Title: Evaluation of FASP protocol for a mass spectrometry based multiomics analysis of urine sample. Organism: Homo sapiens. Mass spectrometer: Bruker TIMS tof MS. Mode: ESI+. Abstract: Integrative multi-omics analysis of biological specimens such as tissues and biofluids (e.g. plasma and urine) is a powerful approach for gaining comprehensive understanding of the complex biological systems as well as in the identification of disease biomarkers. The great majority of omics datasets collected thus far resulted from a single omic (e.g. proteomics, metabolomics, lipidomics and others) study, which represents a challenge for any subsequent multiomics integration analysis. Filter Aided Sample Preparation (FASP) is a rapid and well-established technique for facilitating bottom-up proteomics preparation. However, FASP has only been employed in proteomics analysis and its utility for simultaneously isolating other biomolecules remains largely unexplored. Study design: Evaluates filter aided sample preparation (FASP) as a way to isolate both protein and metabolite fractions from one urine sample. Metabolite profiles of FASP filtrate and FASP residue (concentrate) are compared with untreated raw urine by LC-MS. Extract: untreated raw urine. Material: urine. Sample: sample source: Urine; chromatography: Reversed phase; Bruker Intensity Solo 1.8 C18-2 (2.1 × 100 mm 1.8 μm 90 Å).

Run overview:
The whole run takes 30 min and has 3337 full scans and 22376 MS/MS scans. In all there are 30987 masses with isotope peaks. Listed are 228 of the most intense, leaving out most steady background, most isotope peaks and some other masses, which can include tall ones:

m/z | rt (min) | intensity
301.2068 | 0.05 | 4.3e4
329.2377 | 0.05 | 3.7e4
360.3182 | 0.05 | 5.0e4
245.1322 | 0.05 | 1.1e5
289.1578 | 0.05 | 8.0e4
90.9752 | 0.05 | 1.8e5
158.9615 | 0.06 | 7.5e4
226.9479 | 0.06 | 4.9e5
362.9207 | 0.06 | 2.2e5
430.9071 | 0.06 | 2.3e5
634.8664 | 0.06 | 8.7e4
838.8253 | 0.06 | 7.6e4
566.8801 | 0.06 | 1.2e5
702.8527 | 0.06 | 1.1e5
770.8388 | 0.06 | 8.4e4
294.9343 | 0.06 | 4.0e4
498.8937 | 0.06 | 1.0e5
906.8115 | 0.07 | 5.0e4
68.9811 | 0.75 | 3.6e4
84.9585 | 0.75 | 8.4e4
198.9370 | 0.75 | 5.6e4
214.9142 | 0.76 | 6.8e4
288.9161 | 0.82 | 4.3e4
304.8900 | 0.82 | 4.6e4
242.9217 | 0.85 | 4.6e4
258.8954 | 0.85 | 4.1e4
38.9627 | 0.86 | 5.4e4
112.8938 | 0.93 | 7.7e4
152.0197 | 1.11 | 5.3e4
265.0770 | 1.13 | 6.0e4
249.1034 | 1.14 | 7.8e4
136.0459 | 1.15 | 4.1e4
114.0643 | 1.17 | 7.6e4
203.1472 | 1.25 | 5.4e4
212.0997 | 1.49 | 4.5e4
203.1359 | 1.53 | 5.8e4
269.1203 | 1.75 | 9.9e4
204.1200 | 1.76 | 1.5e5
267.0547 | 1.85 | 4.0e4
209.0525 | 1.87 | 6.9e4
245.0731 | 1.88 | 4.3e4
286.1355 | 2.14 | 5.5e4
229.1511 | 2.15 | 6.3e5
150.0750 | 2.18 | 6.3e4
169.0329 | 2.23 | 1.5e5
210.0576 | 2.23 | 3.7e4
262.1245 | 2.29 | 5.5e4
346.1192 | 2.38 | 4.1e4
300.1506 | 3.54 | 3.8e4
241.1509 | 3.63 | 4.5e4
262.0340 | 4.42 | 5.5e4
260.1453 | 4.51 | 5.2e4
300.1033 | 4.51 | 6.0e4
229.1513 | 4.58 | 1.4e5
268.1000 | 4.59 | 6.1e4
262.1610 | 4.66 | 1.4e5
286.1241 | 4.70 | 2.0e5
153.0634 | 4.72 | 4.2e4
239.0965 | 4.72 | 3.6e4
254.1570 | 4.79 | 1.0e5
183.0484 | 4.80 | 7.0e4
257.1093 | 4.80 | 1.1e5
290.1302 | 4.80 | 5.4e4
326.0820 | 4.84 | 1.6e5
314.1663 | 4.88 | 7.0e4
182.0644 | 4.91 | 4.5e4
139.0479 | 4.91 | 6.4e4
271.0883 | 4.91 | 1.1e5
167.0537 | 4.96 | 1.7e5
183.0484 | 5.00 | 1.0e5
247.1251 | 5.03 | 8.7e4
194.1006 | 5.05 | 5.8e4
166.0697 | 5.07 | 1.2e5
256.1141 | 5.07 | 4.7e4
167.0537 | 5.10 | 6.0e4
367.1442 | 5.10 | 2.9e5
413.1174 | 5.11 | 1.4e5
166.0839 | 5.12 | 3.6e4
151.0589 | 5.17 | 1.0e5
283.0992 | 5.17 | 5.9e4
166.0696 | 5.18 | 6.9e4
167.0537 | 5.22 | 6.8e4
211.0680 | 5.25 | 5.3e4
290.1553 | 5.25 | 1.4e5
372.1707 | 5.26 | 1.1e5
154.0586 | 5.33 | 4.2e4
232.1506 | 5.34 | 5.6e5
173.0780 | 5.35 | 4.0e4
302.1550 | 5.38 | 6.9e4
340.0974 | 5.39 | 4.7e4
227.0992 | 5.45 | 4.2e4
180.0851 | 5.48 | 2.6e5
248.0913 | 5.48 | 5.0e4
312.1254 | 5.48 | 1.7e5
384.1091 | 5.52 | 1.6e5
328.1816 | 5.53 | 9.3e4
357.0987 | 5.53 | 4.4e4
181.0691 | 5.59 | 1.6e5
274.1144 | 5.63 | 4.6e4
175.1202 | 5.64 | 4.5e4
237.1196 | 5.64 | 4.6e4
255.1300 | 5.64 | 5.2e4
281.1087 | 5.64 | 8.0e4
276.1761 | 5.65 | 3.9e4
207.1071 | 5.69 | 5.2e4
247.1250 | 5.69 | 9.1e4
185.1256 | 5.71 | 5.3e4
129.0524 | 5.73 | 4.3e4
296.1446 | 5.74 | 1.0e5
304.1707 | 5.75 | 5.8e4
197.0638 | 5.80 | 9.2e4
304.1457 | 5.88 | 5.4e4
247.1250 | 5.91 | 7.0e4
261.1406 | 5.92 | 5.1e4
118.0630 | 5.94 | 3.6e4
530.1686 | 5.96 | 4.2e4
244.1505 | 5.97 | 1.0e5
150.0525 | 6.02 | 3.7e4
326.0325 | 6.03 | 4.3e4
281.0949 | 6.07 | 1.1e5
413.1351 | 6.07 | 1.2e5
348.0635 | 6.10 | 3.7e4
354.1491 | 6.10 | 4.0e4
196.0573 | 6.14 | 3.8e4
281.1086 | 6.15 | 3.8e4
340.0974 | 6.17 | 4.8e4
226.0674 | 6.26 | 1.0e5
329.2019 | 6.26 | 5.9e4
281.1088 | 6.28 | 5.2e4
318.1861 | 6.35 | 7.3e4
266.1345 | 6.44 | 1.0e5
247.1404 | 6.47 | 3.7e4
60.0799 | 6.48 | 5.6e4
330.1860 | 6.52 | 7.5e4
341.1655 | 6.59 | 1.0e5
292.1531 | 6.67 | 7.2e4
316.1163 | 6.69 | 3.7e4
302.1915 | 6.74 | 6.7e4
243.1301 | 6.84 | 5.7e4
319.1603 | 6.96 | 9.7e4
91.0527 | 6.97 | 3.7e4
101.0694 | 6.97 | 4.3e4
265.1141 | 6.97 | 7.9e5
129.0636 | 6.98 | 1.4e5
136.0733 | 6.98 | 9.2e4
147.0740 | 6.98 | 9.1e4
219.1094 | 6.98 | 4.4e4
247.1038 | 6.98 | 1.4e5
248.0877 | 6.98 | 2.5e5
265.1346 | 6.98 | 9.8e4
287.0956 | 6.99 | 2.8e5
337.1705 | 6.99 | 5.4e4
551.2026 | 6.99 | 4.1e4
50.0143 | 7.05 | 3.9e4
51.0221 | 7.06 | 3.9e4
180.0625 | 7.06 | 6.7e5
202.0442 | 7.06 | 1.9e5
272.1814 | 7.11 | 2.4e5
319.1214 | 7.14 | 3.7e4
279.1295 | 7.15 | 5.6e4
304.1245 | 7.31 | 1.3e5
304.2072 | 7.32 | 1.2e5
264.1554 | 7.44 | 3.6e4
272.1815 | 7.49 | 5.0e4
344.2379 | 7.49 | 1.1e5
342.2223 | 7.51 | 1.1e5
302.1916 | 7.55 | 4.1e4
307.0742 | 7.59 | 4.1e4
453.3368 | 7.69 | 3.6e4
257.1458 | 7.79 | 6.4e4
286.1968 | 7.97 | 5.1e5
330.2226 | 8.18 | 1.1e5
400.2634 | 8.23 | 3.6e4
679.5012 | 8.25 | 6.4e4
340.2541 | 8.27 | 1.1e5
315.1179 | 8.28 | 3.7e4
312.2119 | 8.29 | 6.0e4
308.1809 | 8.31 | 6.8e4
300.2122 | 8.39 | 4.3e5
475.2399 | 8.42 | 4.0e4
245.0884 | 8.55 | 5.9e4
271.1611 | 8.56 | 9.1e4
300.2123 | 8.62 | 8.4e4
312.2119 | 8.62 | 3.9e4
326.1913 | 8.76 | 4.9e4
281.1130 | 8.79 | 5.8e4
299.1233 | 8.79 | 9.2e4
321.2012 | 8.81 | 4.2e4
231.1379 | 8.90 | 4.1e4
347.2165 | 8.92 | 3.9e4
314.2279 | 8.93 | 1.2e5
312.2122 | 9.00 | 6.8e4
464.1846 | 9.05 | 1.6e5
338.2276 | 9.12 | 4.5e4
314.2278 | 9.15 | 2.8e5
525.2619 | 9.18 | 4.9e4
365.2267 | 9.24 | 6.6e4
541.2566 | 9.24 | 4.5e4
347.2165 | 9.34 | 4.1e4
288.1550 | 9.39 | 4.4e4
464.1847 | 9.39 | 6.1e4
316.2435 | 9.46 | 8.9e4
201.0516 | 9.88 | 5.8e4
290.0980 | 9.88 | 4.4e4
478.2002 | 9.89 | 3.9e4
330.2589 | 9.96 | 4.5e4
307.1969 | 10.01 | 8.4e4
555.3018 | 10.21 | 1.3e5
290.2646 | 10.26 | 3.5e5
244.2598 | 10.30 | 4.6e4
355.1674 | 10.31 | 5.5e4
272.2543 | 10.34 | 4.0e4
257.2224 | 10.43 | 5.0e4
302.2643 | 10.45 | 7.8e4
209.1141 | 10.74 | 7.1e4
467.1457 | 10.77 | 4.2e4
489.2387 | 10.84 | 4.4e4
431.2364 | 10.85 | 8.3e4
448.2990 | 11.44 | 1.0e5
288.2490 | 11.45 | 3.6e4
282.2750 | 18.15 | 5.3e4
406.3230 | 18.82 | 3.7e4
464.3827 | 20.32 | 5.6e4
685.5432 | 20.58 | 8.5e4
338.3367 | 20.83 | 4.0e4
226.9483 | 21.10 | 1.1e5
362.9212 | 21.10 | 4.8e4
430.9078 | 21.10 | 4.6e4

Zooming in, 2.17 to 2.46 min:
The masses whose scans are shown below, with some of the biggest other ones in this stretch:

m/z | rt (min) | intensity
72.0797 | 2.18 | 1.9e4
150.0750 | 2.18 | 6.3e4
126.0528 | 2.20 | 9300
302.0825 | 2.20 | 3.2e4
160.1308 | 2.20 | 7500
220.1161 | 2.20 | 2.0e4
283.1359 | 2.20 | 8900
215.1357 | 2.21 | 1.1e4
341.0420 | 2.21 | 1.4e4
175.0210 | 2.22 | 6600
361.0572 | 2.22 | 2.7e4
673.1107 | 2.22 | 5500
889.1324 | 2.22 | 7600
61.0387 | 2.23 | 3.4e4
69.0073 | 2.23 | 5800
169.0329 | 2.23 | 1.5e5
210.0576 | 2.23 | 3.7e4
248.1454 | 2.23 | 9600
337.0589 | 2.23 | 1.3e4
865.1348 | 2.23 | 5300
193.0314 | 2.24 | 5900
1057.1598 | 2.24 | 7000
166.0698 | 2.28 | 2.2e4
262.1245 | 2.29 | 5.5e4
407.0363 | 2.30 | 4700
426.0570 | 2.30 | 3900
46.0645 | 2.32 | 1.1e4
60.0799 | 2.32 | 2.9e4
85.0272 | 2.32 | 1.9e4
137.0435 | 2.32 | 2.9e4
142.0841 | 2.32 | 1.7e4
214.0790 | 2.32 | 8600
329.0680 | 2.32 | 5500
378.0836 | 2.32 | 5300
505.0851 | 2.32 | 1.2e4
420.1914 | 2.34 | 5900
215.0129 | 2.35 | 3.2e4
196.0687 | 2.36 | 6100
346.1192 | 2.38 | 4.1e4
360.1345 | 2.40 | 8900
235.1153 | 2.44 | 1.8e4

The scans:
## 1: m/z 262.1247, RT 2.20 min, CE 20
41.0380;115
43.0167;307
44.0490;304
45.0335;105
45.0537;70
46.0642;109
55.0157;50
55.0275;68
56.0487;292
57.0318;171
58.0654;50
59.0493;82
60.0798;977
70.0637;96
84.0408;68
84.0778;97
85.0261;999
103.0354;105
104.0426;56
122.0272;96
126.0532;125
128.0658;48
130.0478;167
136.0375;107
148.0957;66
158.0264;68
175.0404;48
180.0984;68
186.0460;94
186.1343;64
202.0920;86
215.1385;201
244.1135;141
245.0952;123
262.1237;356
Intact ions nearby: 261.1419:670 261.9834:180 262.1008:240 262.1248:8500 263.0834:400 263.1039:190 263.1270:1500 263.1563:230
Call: Best ion formula, uncertain: C11H20NO6+. (p = 0.63).
Peak formulas, by exact mass: 148.0957 C6H14NO3+ loss of C5H6O3 | 136.0375 C7H6NO2+ | 130.0478 C5H8NO3+ loss of C6H12O3 | 126.0532 C6H8NO2+ loss of C5H12O4 | 85.0261 C4H5O2+ loss of C7H15NO4 | 70.0637 C4H8N+ loss of C7H12O6 | 60.0798 C3H10N+ | 59.0493 C3H7O+ | 58.0654 C3H8N+ | 57.0318 C3H5O+ | 56.0487 C3H6N+ | 55.0157 C3H3O+ | 46.0642 C2H8N+ | 45.0335 C2H5O+ | 44.0490 C2H6N+ | 43.0167 C2H3O+ | 41.0380 C3H5+

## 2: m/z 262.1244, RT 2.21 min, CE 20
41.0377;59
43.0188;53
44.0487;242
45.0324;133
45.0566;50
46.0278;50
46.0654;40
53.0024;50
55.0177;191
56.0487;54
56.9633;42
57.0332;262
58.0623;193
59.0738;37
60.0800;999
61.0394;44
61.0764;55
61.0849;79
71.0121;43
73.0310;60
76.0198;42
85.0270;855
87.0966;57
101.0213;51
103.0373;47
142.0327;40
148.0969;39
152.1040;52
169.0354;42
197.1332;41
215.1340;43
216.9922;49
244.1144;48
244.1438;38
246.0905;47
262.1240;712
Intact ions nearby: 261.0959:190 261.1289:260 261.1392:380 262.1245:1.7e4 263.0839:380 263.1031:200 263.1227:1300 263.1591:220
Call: A weak lead: CAR 4:1;O2, C11H19NO6, [M+H]+. (p = 0.52).
Peak formulas, by exact mass: 262.1240 C11H20NO6+ precursor | 244.1144 C11H18NO5+ loss of H2O | 103.0373 C4H7O3+ loss of C7H13NO3 | 101.0213 C4H5O3+ loss of C7H15NO3 | 85.0270 C4H5O2+ loss of C7H15NO4 | 71.0121 C3H3O2+ loss of C8H17NO4 | 60.0800 C3H10N+ | 57.0332 C3H5O+ | 56.0487 C3H6N+ | 55.0177 C3H3O+ | 53.0024 C3HO+ | 46.0278 CH4NO+ | 45.0324 C2H5O+ | 44.0487 C2H6N+ | 43.0188 C2H3O+ | 41.0377 C3H5+

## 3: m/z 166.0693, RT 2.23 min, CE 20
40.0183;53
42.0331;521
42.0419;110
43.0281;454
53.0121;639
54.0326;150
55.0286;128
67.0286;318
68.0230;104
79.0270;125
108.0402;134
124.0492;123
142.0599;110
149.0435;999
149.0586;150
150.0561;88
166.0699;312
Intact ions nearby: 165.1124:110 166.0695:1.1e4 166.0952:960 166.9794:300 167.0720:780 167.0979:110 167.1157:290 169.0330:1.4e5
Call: Best ion formula, uncertain: C6H8N5O+. A better scan would help confirm this. (p = 0.73).
Structure candidates for C6H7N5O [M+H]+, most likely first: 7-MeG, Cn1cnc2nc(N)nc(O)c21 0.14 | 9-Methylguanine, Cn1cnc2c(O)nc(N)nc21 0.09 | other 0.77
Peak formulas, by exact mass: 166.0699 C6H8N5O+ precursor | 149.0435 C6H5N4O+ loss of NH3 | 124.0492 C5H6N3O+ loss of CH2N2 | 79.0270 C4H3N2+ loss of C2H5N3O | 67.0286 C3H3N2+ loss of C3H5N3O | 55.0286 C2H3N2+ loss of C4H5N3O | 54.0326 C3H4N+ loss of C3H4N4O | 53.0121 C2HN2+ loss of C4H7N3O | 42.0331 C2H4N+ loss of C4H4N4O | 40.0183 C2H2N+ loss of C4H6N4O

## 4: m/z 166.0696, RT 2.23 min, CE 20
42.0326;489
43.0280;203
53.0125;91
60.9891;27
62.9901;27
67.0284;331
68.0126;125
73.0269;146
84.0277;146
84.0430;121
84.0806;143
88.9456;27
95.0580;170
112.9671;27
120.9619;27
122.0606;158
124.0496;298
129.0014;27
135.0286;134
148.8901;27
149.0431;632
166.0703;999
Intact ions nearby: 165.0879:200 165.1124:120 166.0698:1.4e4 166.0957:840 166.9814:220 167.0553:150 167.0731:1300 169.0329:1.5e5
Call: Best ion formula, uncertain: C6H8N5O+. (p = 0.57).
Structure candidates for C6H7N5O [M+H]+, most likely first: 7-MeG, Cn1cnc2nc(N)nc(O)c21 0.43 | other 0.57
Peak formulas, by exact mass: 166.0703 C6H8N5O+ precursor | 135.0286 C5H3N4O+ loss of CH5N | 124.0496 C5H6N3O+ loss of CH2N2 | 95.0580 C5H7N2+ loss of CHN3O | 84.0430 C4H6NO+ loss of C2H2N4 | 68.0126 C3H2NO+ loss of C3H6N4 | 67.0284 C3H3N2+ loss of C3H5N3O | 53.0125 C2HN2+ loss of C4H7N3O | 42.0326 C2H4N+ loss of C4H4N4O

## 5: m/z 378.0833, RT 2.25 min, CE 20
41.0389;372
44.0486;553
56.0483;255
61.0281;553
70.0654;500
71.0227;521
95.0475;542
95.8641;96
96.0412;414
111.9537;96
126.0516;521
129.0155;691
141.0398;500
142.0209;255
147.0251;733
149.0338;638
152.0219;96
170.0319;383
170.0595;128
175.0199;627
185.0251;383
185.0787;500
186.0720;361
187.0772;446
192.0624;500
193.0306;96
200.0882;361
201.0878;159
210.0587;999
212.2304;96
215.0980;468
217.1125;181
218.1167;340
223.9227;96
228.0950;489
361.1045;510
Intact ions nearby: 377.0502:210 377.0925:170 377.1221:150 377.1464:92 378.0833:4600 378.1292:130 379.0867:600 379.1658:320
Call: Best ion formula, uncertain: C12H12N9O6+. Another ion of the same compound would help confirm this. (p = 0.88).
Peak formulas, by exact mass: 201.0878 C9H9N6+ loss of C3H3N3O6 | 149.0338 C7H5N2O2+ | 71.0227 C2H3N2O+ | 70.0654 C4H8N+ | 61.0281 C2H5O2+ | 56.0483 C3H6N+ | 44.0486 C2H6N+ | 41.0389 C3H5+

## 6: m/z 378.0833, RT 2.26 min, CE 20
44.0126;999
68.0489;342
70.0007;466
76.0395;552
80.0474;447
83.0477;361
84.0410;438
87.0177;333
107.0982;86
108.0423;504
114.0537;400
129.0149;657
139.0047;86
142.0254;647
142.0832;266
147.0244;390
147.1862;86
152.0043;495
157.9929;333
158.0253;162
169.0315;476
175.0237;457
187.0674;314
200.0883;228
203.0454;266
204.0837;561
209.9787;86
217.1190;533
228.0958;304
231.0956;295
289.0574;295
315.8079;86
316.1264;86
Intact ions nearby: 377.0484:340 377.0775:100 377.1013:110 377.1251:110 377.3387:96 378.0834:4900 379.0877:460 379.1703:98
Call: Best ion formula, uncertain: C12H12N9O6+. Another ion of the same compound would help confirm this. (p = 0.83).
Peak formulas, by exact mass: 231.0956 C10H11N6O+ loss of C2HN3O5 | 114.0537 C5H8NO2+ | 87.0177 C2H3N2O2+ | 83.0477 C5H7O+ | 80.0474 C5H6N+ | 76.0395 C2H6NO2+ | 68.0489 C4H6N+ | 44.0126 CH2NO+

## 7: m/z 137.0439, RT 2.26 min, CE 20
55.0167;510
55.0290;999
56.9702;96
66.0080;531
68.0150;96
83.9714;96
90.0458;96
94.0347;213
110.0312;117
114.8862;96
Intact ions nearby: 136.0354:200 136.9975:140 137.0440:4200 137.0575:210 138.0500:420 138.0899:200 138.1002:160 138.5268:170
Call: Best ion formula, uncertain: C5H5N4O+. (p = 0.66).
Structure candidates for C5H4N4O [M+H]+, most likely first: Allopurinol, Oc1ncnc2n[nH]cc12 0.37 | 8H-purin-2-ol, Oc1ncc2c(n1)=NCN=2 0.04 | 3H-pyrimido[5,4-c][1,2,5]oxadiazine, c1ncc2c(n1)=NCON=2 0.03 | other 0.56
Peak formulas, by exact mass: 55.0290 C2H3N2+ loss of C3H2N2O | 55.0167 C3H3O+ loss of C2H2N4

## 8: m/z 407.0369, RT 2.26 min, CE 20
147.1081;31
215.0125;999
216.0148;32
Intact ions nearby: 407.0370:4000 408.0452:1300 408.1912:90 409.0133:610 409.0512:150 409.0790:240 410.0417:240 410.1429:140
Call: The ion is C12H16NaO14+. Another ion of the same compound would help confirm this. Much of the strong signal is not assigned to this ion.

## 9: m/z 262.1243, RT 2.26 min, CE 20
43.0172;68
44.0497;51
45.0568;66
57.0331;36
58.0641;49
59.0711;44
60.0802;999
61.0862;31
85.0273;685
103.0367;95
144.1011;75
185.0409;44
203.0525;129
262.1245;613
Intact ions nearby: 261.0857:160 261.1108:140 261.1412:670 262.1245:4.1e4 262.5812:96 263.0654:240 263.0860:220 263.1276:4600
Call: A weak lead: CAR 4:1;O2, C11H19NO6, [M+H]+. (p = 0.53).
Peak formulas, by exact mass: 262.1245 C11H20NO6+ precursor | 203.0525 C8H11O6+ loss of C3H9N | 144.1011 C7H14NO2+ loss of C4H6O4 | 103.0367 C4H7O3+ loss of C7H13NO3 | 85.0273 C4H5O2+ loss of C7H15NO4 | 60.0802 C3H10N+ | 58.0641 C3H8N+ | 44.0497 C2H6N+ | 43.0172 C2H3O+

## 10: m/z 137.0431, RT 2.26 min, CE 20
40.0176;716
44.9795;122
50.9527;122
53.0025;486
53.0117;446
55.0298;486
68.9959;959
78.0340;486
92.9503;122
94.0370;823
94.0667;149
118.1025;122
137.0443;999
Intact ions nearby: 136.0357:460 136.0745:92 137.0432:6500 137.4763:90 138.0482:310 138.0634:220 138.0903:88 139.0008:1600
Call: Best ion formula, uncertain: C4H9O5+. Possibly formed in the source. Much of the strong signal is not assigned to this ion.

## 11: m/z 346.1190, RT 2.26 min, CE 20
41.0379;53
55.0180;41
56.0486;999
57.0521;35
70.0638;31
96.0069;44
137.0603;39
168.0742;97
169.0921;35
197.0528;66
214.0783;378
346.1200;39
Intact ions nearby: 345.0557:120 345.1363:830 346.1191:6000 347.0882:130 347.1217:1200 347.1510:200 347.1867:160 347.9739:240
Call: Tentatively 3-(3-amino-3-carboxypropyl)uridine, NC(CCn1c(=O)ccn(C2OC(CO)C(O)C2O)c1=O)C(=O)O (C13H19N3O8, [M+H]+). (p = 0.66). Likely class: Pyrimidine nucleosides.
Structure candidates for C13H19N3O8 [M+H]+, most likely first: 3-(3-amino-3-carboxypropyl)uridine, NC(CCn1c(=O)ccn(C2OC(CO)C(O)C2O)c1=O)C(=O)O 0.66 | NC(CC(=O)O)Cn1c(=O)ccn(C2OC(CO)C(O)C2O)c1=O 0.03 | other 0.31
Peak formulas, by exact mass: 346.1200 C13H20N3O8+ precursor | 197.0528 C8H9N2O4+ loss of C5H11NO4 | 168.0742 C7H10N3O2+ loss of C6H10O6 | 96.0069 C4H2NO2+ | 56.0486 C3H6N+ | 55.0180 C3H3O+ | 41.0379 C3H5+

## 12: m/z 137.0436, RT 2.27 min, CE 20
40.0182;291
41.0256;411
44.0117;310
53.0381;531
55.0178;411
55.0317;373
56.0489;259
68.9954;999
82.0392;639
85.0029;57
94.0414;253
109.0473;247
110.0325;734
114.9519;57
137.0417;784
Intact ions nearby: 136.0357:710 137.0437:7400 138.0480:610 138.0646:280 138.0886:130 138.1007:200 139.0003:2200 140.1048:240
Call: Neutral losses: HCN to 110.0325. Small ions: 110.0325 C4H4N3O+, 109.0473 C3H9O4+, 40.0182 C2H2N+.

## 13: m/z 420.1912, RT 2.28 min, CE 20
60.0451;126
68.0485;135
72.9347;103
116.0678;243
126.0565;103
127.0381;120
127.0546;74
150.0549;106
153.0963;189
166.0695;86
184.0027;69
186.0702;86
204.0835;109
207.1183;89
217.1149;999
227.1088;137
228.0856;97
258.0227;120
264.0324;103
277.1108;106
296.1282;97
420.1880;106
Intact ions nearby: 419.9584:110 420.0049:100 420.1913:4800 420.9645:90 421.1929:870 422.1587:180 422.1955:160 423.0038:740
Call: C17H30N3O9+; most likely C17H29N3O9 as [M+H]+. No structure assigned. (p = 0.85). Likely class: Organooxygen compounds. A better scan would help confirm this.
Structure candidates for C17H29N3O9 [M+H]+, most likely first: CC(=O)NC1C(OC(C)C(N)C(=O)N2CCCC2C(=O)O)OC(CO)C(O)C1O (in silico) 0.16 | other 0.84
Peak formulas, by exact mass: 264.0324 C8H10NO9+ loss of C9H20N2 | 228.0856 C10H14NO5+ loss of C7H16N2O4 | 227.1088 C8H19O7+ loss of C9H11N3O2 | 217.1149 C9H17N2O4+ | 204.0835 C8H14NO5+ | 186.0702 C3H12N3O6+ | 166.0695 C5H12NO5+ | 150.0549 C8H8NO2+ | 127.0546 C10H7+ | 127.0381 C6H7O3+ | 68.0485 C4H6N+ | 60.0451 C2H6NO+

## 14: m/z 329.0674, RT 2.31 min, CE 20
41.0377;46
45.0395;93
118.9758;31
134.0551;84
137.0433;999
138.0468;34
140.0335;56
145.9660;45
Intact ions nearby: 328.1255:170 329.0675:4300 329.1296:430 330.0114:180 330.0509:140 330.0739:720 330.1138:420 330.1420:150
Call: Formula candidates: C15H13N4O3S+, score 0.35.

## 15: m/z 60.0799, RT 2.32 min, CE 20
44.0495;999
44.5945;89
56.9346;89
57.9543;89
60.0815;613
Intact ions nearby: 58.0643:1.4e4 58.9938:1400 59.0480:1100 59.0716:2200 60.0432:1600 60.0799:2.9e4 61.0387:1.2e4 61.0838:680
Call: Best ion formula, uncertain: C3H10N+. Possibly formed in the source. (p = 0.62).
Peak formulas, by exact mass: 60.0815 C3H10N+ precursor | 44.0495 C2H6N+ loss of CH4

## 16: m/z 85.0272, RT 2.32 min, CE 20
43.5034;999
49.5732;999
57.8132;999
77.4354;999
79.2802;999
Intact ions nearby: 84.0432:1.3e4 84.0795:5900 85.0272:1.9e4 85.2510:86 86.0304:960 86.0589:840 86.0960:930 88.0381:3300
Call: Comes out with scan 2, whose fragments include this mass, so it may be a piece formed before the scan. Going by this scan only: The ion is C4H5O2+. Possibly formed in the source.

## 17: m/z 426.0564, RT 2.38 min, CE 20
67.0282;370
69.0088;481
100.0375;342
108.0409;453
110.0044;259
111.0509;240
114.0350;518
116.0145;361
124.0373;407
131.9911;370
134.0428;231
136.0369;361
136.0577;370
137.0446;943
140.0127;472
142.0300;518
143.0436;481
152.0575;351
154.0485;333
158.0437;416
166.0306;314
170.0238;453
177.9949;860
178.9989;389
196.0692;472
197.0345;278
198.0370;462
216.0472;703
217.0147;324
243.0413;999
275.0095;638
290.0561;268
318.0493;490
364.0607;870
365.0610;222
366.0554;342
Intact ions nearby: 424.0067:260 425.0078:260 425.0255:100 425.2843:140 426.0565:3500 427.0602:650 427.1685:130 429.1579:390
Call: Small ions: 69.0088 C2HN2O+, 67.0282 C3H3N2+. Formula candidates: C16H16N3O9S+, score 0.21; C11H18N5O9P2+, score 0.16.

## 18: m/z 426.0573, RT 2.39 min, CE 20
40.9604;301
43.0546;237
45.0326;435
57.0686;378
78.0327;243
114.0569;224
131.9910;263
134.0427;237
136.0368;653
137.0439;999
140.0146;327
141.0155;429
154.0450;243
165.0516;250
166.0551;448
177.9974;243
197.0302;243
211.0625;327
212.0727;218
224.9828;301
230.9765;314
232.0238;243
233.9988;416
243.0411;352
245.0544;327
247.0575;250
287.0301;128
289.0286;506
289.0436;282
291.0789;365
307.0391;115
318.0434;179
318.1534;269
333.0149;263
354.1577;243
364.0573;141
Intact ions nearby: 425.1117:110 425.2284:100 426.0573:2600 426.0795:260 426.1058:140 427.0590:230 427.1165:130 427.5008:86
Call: Small ions: 57.0686 C4H9+, 45.0326 C2H5O+, 43.0546 C3H7+. Formula candidates: C16H16N3O9S+, score 0.11.

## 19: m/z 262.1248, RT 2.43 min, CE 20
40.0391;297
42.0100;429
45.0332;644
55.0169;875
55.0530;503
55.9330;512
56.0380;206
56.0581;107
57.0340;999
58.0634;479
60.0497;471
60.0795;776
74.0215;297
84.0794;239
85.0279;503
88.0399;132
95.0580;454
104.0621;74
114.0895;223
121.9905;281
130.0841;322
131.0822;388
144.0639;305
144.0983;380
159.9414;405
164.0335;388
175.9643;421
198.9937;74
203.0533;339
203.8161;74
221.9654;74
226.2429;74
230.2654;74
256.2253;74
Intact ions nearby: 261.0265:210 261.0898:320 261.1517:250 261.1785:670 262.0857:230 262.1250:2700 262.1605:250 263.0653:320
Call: Best ion formula, uncertain: C11H20NO6+. A better scan would help confirm this. (p = 0.88).
Peak formulas, by exact mass: 203.0533 C8H11O6+ loss of C3H9N | 164.0335 C8H6NO3+ | 144.0639 C6H10NO3+ loss of C5H10O3 | 130.0841 C6H12NO2+ loss of C5H8O4 | 114.0895 C6H12NO+ loss of C5H8O5 | 88.0399 C3H6NO2+ loss of C8H14O4 | 85.0279 C4H5O2+ loss of C7H15NO4 | 84.0794 C5H10N+ loss of C6H10O6 | 74.0215 C2H4NO2+ loss of C9H16O4 | 60.0795 C3H10N+ | 58.0634 C3H8N+ | 57.0340 C3H5O+ | 55.0530 C4H7+ | 55.0169 C3H3O+ | 45.0332 C2H5O+

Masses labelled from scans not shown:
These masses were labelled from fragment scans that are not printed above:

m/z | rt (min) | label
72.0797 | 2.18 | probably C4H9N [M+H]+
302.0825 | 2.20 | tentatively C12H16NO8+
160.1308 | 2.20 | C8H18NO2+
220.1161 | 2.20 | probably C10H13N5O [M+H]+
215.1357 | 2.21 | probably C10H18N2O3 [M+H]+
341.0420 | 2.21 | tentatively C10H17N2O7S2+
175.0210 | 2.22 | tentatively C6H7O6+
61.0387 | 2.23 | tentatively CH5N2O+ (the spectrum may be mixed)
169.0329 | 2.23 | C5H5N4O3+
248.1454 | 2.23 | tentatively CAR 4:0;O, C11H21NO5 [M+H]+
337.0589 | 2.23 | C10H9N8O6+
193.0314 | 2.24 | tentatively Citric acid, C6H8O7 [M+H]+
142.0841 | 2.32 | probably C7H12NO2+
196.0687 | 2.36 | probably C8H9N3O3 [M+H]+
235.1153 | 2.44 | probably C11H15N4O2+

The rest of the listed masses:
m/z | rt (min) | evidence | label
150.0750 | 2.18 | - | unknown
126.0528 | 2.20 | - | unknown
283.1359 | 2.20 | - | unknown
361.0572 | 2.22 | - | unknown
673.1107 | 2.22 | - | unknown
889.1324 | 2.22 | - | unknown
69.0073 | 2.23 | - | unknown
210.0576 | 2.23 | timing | probably [M+NH4]+ of the molecule that gives 193.0314 (tentatively Citric acid)
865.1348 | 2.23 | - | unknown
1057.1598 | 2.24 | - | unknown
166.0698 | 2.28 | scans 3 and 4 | tentatively C6H8N5O+
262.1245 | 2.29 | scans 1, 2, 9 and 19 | tentatively CAR 4:1;O2, C11H19NO6 [M+H]+
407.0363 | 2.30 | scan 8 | probably C12H16NaO14+ (the spectrum may be mixed)
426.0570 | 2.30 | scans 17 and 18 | unknown
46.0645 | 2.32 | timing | probably an in-source fragment of the molecule that gives 262.1245 (tentatively CAR 4:1;O2)
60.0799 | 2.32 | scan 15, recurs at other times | tentatively C3H10N+ (perhaps background, or a peak's tail)
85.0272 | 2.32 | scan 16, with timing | C4H5O2+, probably an in-source fragment of the molecule that gives 262.1245 (tentatively CAR 4:1;O2)
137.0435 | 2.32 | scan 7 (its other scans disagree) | tentatively C5H5N4O+
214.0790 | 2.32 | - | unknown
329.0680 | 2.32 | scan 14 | unknown
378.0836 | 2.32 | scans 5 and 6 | tentatively C12H12N9O6+
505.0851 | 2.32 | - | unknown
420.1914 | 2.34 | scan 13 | probably C17H29N3O9 [M+H]+
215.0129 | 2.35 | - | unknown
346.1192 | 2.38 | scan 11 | tentatively 3-(3-amino-3-carboxypropyl)uridine, C13H19N3O8 [M+H]+
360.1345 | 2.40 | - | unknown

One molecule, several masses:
- At 2.24 min, 2 masses probably come from one molecule, tentatively Citric acid (C6H8O7): 193.0314 [M+H]+ and 210.0576 [M+NH4]+.
- At 2.29 min, 3 masses probably come from one molecule, tentatively CAR 4:1;O2 (C11H19NO6): 262.1245 [M+H]+, 46.0645 fragment and 85.0272 fragment.